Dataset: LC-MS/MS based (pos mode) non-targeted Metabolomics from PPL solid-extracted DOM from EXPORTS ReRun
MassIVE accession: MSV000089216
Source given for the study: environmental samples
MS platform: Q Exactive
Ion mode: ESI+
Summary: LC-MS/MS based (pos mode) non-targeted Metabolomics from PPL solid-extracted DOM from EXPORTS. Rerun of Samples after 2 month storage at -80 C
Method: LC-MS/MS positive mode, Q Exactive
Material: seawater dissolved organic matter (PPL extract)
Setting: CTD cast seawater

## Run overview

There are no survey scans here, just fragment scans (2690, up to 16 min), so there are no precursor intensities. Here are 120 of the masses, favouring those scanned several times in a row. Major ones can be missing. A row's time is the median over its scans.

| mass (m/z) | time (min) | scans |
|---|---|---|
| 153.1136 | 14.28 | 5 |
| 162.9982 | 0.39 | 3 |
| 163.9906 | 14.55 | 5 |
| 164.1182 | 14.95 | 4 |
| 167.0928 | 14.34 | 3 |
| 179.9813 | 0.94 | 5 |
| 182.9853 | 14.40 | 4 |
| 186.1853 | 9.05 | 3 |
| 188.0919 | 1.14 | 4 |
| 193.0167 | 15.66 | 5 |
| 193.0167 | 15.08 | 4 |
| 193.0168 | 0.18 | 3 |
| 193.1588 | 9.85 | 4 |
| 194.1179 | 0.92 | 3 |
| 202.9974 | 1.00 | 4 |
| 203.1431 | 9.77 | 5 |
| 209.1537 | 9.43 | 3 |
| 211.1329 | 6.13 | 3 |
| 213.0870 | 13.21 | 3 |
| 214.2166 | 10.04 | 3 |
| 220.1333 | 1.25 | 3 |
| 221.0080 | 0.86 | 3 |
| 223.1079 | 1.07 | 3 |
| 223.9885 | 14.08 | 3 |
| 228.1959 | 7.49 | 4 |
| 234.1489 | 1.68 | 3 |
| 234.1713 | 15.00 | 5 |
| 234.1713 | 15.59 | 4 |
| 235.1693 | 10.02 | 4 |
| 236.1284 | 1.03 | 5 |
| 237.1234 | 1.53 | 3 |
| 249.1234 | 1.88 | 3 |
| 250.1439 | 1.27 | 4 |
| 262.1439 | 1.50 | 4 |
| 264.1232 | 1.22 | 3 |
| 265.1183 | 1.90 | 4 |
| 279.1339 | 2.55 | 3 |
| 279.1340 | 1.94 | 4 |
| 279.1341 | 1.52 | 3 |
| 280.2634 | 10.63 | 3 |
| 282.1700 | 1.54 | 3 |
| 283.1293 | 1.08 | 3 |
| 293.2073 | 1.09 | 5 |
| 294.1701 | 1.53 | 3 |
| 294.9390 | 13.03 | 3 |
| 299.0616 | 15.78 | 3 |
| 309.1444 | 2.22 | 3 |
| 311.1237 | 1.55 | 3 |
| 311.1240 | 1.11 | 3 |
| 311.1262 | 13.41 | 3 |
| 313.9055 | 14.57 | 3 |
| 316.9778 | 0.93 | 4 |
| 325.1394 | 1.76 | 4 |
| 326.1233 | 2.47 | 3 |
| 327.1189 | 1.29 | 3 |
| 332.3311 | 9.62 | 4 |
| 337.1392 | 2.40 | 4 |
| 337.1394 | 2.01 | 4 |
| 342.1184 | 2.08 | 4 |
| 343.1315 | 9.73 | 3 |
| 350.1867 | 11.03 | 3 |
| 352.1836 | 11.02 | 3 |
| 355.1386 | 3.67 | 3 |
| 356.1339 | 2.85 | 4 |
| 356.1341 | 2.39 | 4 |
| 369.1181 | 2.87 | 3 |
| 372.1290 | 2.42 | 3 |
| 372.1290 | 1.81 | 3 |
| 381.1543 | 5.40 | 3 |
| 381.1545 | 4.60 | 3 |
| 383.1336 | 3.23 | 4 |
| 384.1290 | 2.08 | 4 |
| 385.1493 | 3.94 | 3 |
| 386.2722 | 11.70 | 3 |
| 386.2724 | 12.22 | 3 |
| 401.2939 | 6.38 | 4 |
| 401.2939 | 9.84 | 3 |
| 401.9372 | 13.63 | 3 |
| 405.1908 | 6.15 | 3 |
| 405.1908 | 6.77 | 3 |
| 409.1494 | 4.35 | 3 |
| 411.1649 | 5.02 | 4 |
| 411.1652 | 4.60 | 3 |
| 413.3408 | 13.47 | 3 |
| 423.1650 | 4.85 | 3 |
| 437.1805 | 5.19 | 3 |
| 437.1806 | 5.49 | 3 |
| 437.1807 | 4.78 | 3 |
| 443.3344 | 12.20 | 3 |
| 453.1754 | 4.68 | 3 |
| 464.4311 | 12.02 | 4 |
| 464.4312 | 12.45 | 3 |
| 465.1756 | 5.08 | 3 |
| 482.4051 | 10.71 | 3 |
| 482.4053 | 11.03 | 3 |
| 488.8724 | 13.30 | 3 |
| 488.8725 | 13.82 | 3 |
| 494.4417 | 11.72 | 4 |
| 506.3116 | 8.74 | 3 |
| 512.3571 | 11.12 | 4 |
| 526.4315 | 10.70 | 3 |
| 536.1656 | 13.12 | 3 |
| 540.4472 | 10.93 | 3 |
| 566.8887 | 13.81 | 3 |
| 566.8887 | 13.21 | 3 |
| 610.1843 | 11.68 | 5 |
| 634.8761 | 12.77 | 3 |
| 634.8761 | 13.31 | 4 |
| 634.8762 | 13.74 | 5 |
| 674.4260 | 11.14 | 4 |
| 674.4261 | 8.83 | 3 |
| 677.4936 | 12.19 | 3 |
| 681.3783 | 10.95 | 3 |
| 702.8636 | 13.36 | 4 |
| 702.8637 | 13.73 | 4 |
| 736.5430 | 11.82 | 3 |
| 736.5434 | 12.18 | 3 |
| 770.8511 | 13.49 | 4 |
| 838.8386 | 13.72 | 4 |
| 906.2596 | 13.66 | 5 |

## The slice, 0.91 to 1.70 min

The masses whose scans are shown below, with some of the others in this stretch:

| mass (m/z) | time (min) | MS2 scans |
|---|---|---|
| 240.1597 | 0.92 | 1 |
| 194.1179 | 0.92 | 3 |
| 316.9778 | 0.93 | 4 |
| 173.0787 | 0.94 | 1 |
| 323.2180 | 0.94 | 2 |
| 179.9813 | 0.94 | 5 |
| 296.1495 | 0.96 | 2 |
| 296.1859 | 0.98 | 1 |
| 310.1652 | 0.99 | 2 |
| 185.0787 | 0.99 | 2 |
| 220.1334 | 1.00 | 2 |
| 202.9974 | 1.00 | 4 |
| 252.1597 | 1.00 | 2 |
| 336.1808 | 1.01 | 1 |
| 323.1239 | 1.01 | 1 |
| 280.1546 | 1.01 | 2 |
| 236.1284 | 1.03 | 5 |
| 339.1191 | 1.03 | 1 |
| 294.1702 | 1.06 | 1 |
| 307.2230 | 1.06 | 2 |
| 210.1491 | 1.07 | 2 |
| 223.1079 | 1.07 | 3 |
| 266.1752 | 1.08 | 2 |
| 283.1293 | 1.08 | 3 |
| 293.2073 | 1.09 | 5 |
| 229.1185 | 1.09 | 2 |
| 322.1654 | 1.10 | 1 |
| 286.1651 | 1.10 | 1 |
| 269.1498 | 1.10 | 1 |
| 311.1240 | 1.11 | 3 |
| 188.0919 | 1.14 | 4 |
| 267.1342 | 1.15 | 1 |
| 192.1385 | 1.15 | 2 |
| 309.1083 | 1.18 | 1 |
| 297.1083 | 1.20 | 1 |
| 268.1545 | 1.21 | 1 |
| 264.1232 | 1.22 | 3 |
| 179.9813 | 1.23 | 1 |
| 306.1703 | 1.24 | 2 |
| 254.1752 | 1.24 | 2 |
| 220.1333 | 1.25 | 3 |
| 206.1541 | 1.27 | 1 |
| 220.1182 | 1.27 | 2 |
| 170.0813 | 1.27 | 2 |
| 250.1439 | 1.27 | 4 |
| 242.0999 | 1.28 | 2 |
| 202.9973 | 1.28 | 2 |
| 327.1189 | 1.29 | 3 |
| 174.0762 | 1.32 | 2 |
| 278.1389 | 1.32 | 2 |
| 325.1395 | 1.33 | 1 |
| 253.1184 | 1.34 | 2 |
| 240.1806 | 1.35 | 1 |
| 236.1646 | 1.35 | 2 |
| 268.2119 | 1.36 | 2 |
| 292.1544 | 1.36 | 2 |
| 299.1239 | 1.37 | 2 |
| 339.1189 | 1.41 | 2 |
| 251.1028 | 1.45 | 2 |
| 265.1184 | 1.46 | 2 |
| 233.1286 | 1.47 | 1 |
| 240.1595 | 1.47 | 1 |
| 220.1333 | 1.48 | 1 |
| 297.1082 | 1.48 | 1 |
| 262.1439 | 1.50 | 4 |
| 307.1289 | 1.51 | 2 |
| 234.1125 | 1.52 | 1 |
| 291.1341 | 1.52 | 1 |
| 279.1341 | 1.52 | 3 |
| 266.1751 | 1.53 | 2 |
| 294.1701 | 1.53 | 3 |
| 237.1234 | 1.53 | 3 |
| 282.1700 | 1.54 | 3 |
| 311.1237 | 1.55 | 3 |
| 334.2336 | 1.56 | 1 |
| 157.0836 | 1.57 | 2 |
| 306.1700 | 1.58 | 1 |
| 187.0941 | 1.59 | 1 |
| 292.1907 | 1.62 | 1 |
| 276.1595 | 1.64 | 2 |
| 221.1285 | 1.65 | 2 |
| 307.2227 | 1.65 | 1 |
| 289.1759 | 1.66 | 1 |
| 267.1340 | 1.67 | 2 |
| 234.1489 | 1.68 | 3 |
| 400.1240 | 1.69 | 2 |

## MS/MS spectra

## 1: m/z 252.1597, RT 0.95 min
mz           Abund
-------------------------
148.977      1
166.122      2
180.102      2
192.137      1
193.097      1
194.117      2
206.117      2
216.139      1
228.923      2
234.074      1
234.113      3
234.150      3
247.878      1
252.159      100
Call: Best ion formula, uncertain: C14H22NO3+. (p = 0.77).
Annotated peaks: 252.159: C14H22NO3+ (precursor); 234.150: C14H20NO2+ loss of H2O; 216.139: C14H18NO+ loss of 2 H2O; 206.117: C12H16NO2+ loss of C2H6O; 180.102: C10H14NO2+ loss of C4H8O; 166.122: C10H16NO+ loss of C4H6O2

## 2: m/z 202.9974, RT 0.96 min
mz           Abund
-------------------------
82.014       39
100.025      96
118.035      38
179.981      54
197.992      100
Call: Reads as magnesium adduct ion (MgC4H7N2O4S+). (p = 0.50)

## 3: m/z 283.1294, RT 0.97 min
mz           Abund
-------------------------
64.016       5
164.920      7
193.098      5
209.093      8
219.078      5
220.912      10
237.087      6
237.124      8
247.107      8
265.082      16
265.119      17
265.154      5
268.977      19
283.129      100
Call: Best ion formula, uncertain: C13H19N2O5+. A better scan would help confirm this.

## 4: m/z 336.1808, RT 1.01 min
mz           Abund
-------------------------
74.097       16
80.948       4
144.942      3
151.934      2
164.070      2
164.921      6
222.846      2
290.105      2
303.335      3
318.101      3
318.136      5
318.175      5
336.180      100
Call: Best ion formula, uncertain: C18H26NO5+. A better scan would help confirm this.

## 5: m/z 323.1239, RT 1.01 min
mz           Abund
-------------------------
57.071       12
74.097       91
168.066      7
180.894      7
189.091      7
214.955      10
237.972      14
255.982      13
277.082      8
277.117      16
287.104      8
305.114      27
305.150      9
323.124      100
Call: Composition C15H19N2O6+; not identified further. A better scan would help confirm this. (p = 0.94).
Annotated peaks: 323.124: C15H19N2O6+ (precursor); 305.114: C15H17N2O5+ loss of H2O; 287.104: C15H15N2O4+ loss of 2 H2O; 277.082: C13H13N2O5+ loss of C2H6O; 189.091: C12H13O2+; 168.066: C8H10NO3+; 74.097: C4H12N+; 57.071: C4H9+

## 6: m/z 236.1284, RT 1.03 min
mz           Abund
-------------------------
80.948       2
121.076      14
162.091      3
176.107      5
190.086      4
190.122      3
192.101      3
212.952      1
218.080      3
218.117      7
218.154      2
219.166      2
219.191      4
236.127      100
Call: Composition C13H18NO3+; not identified further. A better scan would help confirm this.

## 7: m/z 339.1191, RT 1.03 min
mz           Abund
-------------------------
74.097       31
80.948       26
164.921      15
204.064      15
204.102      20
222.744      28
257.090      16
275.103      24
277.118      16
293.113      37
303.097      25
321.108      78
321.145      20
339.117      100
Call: Best ion formula, uncertain: C15H19N2O7+. A better scan would help confirm this.

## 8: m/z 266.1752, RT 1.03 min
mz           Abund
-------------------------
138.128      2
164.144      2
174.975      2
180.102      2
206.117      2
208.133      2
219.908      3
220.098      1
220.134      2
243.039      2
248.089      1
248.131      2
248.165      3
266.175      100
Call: Ion C15H24NO3+, likely [M+H]+ of C15H23NO3; structure open. (p = 0.84).
Annotated peaks: 266.175: C15H24NO3+ (precursor); 248.165: C15H22NO2+ loss of H2O; 220.134: C13H18NO2+ loss of C2H6O; 208.133: C12H18NO2+ loss of C3H6O; 206.117: C12H16NO2+ loss of C3H8O; 180.102: C10H14NO2+ loss of C5H10O; 164.144: C11H18N+; 138.128: C9H16N+

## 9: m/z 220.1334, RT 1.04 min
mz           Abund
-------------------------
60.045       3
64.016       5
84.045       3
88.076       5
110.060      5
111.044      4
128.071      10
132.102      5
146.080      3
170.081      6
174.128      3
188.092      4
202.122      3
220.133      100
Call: Ion C13H18NO2+, likely [M+H]+ of C13H17NO2; structure open. (p = 0.75).
Annotated peaks: 220.133: C13H18NO2+ (precursor); 174.128: C12H16N+ loss of CH2O2; 132.102: C6H14NO2+ loss of C7H4; 128.071: C6H10NO2+ loss of C7H8; 111.044: C6H7O2+; 110.060: C6H8NO+; 88.076: C4H10NO+; 84.045: C4H6NO+; 60.045: C2H6NO+

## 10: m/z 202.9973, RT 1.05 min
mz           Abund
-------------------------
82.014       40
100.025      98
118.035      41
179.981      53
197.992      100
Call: Reads as magnesium adduct ion (MgC4H7N2O4S+). (p = 0.50)

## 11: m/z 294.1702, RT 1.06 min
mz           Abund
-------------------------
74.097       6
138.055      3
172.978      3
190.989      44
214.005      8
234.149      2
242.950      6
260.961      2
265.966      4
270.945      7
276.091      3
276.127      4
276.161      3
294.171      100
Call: Best ion formula, uncertain: C16H24NO4+. This ion alone may not settle the call.

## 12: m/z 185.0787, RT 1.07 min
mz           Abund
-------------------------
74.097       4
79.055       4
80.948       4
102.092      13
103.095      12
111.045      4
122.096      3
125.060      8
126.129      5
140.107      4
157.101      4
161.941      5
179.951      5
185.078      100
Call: By mass alone: 111.045 C6H7O2+.

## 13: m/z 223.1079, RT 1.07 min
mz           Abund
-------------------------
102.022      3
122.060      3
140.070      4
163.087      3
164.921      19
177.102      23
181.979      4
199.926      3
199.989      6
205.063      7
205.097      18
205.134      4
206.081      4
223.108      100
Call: Best ion formula, uncertain: C11H15N2O3+. (p = 0.80).
Annotated peaks: 223.108: C11H15N2O3+ (precursor); 206.081: C11H12NO3+ loss of NH3; 205.097: C11H13N2O2+ loss of H2O; 177.102: C10H13N2O+ loss of CH2O2; 163.087: C9H11N2O+ loss of C2H4O2; 140.070: C7H10NO2+ loss of C4H5NO; 122.060: C7H8NO+

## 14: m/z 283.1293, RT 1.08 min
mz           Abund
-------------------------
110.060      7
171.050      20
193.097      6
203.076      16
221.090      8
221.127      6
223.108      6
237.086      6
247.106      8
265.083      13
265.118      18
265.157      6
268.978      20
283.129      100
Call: Best ion formula, uncertain: C13H19N2O5+. A better scan would help confirm this.

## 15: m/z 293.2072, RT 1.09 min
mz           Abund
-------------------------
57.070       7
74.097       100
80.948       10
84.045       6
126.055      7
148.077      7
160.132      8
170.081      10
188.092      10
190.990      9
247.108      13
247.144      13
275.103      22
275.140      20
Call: By mass alone: 84.045 C4H6NO+, 74.097 C4H12N+, 57.070 C4H9+. Candidate ion formulas, none certain: C13H29N2O5+ 0.13.

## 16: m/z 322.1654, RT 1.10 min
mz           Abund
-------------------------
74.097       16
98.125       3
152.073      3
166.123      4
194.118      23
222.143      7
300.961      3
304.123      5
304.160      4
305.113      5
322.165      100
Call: Best ion formula, uncertain: C17H24NO5+. A better scan would help confirm this. (p = 0.79).
Annotated peaks: 322.165: C17H24NO5+ (precursor); 194.118: C11H16NO2+; 166.123: C10H16NO+; 74.097: C4H12N+

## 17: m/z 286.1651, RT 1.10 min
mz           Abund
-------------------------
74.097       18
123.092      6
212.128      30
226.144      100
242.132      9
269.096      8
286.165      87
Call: Best ion formula, uncertain: C14H24NO5+. (p = 0.80).
Chance of each structure for C14H23NO5 [M+H]+: CCOC(=O)C1CC2CC(O)CCC2CN1C(=O)OC 31%; CC(C)C(NC(=O)CC1(CC(=O)O)CCCC1)C(=O)O 4%; something else 65%
Annotated peaks: 286.165: C14H24NO5+ (precursor); 226.144: C12H20NO3+ loss of C2H4O2; 212.128: C11H18NO3+ loss of C3H6O2; 74.097: C4H12N+

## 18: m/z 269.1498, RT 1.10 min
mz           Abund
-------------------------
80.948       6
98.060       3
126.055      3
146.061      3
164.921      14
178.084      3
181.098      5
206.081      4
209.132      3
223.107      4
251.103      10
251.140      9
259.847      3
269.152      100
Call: Best ion formula, uncertain: C13H21N2O4+. This ion alone may not settle the call.

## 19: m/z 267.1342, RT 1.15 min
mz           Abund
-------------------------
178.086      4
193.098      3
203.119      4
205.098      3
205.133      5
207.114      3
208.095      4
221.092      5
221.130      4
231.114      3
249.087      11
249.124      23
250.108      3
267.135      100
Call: Ion C13H19N2O4+, likely [M+H]+ of C13H18N2O4; structure open. (p = 0.80).
Annotated peaks: 267.135: C13H19N2O4+ (precursor); 250.108: C13H16NO4+ loss of NH3; 249.124: C13H17N2O3+ loss of H2O; 231.114: C13H15N2O2+ loss of 2 H2O; 221.092: C11H13N2O3+ loss of C2H6O; 207.114: C11H15N2O2+ loss of C2H4O2; 205.098: C11H13N2O2+ loss of C2H6O2; 203.119: C12H15N2O+ loss of CH2O2 + H2O; 193.098: C10H13N2O2+ loss of C3H6O2

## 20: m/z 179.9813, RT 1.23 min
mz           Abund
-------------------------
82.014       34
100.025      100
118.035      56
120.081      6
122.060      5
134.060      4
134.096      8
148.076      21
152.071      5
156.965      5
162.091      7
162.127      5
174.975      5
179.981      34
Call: Neutral losses: SO3 to 100.025.

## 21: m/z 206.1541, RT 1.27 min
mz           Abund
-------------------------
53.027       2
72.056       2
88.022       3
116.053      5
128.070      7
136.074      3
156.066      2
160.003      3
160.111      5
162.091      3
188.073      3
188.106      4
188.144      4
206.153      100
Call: Best ion formula, uncertain: C13H20NO+.

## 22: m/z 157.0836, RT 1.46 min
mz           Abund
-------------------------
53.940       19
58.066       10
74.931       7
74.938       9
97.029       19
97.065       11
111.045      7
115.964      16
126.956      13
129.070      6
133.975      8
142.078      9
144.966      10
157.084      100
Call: By mass alone: 111.045 C6H7O2+, 97.029 C5H5O2+.

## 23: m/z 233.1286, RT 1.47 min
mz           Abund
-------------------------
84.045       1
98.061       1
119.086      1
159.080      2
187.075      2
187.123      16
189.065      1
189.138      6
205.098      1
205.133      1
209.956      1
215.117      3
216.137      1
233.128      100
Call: Ion C13H17N2O2+, likely [M+H]+ of C13H16N2O2; structure open. A better scan would help confirm this. (p = 0.80).
Annotated peaks: 233.128: C13H17N2O2+ (precursor); 205.133: C12H17N2O+ loss of CO; 205.098: C11H13N2O2+ loss of C2H4; 187.123: C12H15N2+ loss of CH2O2; 119.086: C9H11+; 98.061: C5H8NO+; 84.045: C4H6NO+

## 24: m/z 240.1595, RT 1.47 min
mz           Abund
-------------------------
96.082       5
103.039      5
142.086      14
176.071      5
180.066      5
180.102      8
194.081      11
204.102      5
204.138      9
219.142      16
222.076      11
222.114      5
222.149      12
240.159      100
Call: Best ion formula, uncertain: C13H22NO3+. (p = 0.83).
Annotated peaks: 240.159: C13H22NO3+ (precursor); 222.149: C13H20NO2+ loss of H2O; 204.138: C13H18NO+ loss of 2 H2O; 180.102: C10H14NO2+ loss of C3H8O; 142.086: C7H12NO2+ loss of C6H10O; 103.039: C4H7O3+; 96.082: C6H10N+

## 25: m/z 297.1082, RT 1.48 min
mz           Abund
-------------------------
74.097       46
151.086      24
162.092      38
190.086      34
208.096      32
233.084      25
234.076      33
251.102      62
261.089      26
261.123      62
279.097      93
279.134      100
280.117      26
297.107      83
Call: Best ion formula, uncertain: C13H17N2O6+.

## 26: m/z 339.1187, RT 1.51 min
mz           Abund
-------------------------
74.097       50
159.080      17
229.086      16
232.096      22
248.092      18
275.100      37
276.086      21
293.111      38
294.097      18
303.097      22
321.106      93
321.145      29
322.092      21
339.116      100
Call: Neutral losses: NH3 to 322.092, CH3NO to 294.097. By mass alone: 74.097 C4H12N+.

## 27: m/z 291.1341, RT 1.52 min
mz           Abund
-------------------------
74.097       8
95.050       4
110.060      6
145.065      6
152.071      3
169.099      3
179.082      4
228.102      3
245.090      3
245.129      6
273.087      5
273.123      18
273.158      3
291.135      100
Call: Composition C15H19N2O4+; not identified further. (p = 0.98).
Annotated peaks: 291.135: C15H19N2O4+ (precursor); 245.129: C14H17N2O2+ loss of CH2O2; 228.102: C14H14NO2+ loss of CH5NO2; 179.082: C9H11N2O2+; 169.099: C8H13N2O2+; 152.071: C8H10NO2+; 145.065: C10H9O+; 110.060: C6H8NO+; 95.050: C6H7O+; 74.097: C4H12N+

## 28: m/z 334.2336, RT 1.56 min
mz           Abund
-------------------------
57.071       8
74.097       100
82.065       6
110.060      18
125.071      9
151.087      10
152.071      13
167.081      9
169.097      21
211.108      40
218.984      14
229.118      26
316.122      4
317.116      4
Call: By mass alone: 125.071 C6H9N2O+, 110.060 C6H8NO+, 82.065 C5H8N+, 74.097 C4H12N+, 57.071 C4H9+.

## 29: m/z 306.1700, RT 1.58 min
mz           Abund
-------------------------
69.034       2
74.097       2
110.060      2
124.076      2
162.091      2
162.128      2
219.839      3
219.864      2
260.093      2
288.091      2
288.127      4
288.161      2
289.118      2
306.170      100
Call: Best ion formula, uncertain: C17H24NO4+.

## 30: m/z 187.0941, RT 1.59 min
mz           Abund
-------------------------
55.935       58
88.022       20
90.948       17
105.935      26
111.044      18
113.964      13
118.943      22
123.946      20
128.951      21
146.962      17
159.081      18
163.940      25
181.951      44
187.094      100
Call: Composition C7H16NaO4+; not identified further. This ion alone may not settle the call. Much of the strong signal is not assigned to this ion.

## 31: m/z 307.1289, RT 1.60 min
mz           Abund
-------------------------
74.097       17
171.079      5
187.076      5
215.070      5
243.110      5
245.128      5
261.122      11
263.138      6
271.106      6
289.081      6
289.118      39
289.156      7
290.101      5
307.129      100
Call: Best ion formula, uncertain: C15H19N2O5+.

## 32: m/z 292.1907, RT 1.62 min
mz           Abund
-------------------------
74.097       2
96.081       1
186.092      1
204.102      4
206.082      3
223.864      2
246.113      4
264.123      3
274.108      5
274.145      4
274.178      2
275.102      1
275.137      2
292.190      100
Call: Ion C17H26NO3+, likely [M+H]+ of C17H25NO3; structure open.

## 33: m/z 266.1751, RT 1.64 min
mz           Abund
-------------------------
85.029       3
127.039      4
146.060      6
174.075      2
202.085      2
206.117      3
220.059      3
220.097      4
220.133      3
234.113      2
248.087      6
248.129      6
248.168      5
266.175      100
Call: Composition C15H24NO3+; not identified further. A better scan would help confirm this.

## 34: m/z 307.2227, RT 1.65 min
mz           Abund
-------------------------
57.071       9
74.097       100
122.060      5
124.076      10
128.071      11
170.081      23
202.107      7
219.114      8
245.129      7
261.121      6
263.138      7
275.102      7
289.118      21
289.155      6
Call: By mass alone: 74.097 C4H12N+.

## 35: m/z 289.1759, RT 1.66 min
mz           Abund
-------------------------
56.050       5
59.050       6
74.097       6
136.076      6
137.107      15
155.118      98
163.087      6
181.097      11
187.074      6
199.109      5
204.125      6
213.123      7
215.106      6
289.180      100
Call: By mass alone: 155.118 C8H15N2O+, 74.097 C4H12N+. Candidate ion formulas, none certain: C13H25N2O5+ 0.32.

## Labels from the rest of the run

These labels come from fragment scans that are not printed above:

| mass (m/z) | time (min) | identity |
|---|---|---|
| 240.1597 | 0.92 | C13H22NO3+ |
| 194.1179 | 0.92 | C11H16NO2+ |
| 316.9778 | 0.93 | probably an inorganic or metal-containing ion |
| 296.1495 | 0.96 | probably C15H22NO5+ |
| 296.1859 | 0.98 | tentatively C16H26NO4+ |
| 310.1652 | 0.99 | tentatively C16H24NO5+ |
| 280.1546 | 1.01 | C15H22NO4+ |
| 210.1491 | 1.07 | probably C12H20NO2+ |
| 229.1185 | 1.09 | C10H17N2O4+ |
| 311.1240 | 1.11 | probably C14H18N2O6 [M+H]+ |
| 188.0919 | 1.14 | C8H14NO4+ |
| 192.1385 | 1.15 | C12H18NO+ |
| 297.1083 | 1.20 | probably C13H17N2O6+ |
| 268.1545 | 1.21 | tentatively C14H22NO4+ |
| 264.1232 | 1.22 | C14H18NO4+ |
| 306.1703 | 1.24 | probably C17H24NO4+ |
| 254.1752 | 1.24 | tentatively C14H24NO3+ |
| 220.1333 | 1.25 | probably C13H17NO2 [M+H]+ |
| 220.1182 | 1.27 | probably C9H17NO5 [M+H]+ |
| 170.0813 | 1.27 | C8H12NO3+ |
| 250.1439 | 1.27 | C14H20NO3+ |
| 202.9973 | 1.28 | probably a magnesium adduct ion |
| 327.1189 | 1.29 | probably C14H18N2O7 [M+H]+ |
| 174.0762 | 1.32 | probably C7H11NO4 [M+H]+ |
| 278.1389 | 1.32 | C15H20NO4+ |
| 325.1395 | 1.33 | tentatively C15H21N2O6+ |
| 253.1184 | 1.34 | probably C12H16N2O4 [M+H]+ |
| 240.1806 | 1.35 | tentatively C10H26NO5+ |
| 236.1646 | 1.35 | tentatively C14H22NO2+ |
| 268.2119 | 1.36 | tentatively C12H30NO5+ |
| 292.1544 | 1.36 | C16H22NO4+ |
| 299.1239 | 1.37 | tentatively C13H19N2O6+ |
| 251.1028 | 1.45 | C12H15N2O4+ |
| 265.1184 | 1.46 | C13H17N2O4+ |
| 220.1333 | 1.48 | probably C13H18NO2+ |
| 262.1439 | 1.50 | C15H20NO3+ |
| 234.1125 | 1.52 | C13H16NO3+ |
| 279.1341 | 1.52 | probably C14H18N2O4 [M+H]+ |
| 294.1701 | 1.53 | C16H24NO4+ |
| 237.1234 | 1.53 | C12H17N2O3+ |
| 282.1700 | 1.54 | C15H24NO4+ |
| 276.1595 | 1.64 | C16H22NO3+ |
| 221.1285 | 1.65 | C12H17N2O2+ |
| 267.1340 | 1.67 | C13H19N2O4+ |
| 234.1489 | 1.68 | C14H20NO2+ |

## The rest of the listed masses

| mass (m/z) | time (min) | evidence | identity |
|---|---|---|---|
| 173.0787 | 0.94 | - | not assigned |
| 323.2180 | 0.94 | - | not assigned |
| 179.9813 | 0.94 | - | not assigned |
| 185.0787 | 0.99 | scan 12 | not assigned |
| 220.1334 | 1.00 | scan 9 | probably C13H17NO2 [M+H]+ |
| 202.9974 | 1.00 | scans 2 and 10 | probably a magnesium adduct ion |
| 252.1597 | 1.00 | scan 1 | tentatively C14H22NO3+ |
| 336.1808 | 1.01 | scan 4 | tentatively C18H26NO5+ |
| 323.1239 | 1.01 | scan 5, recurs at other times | probably C15H19N2O6+ (perhaps background, or a peak's tail) |
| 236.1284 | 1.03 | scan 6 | probably C13H18NO3+ |
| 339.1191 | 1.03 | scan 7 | tentatively C15H19N2O7+ |
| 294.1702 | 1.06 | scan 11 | tentatively C16H24NO4+ |
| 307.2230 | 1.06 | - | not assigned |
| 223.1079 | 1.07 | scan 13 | tentatively C11H15N2O3+ |
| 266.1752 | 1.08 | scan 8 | probably C15H23NO3 [M+H]+ |
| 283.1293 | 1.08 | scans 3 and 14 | tentatively C13H19N2O5+ |
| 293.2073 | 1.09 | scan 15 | not assigned |
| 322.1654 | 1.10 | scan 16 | tentatively C17H24NO5+ |
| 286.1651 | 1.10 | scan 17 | tentatively C14H24NO5+ |
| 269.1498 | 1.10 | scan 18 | tentatively C13H21N2O4+ |
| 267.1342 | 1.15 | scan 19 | probably C13H18N2O4 [M+H]+ |
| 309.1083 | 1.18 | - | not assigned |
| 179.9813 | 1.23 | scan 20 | not assigned |
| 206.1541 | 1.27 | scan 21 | tentatively C13H20NO+ |
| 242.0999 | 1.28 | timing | probably [M+Na]+ of the molecule that gives 220.1182 (C9H17NO5) |
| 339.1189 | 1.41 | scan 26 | not assigned |
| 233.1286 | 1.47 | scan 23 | probably C13H16N2O2 [M+H]+ |
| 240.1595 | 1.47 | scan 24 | tentatively C13H22NO3+ |
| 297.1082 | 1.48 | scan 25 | tentatively C13H17N2O6+ |
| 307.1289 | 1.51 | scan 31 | tentatively C15H19N2O5+ |
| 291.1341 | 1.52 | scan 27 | C15H19N2O4+ |
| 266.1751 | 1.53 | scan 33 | probably C15H24NO3+ |
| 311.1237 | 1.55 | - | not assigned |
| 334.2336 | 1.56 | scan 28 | not assigned |
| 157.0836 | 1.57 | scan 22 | not assigned |
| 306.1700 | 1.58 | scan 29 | tentatively C17H24NO4+ |
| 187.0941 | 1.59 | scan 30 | probably C7H16NaO4+ (the spectrum may be mixed) |
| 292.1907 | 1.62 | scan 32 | probably C17H25NO3 [M+H]+ |
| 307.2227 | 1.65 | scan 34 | not assigned |
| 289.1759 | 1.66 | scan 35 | not assigned |
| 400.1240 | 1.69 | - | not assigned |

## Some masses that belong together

- At 1.27 min, 2 masses probably come from one molecule, C9H17NO5: 220.1182 [M+H]+ and 242.0999 [M+Na]+.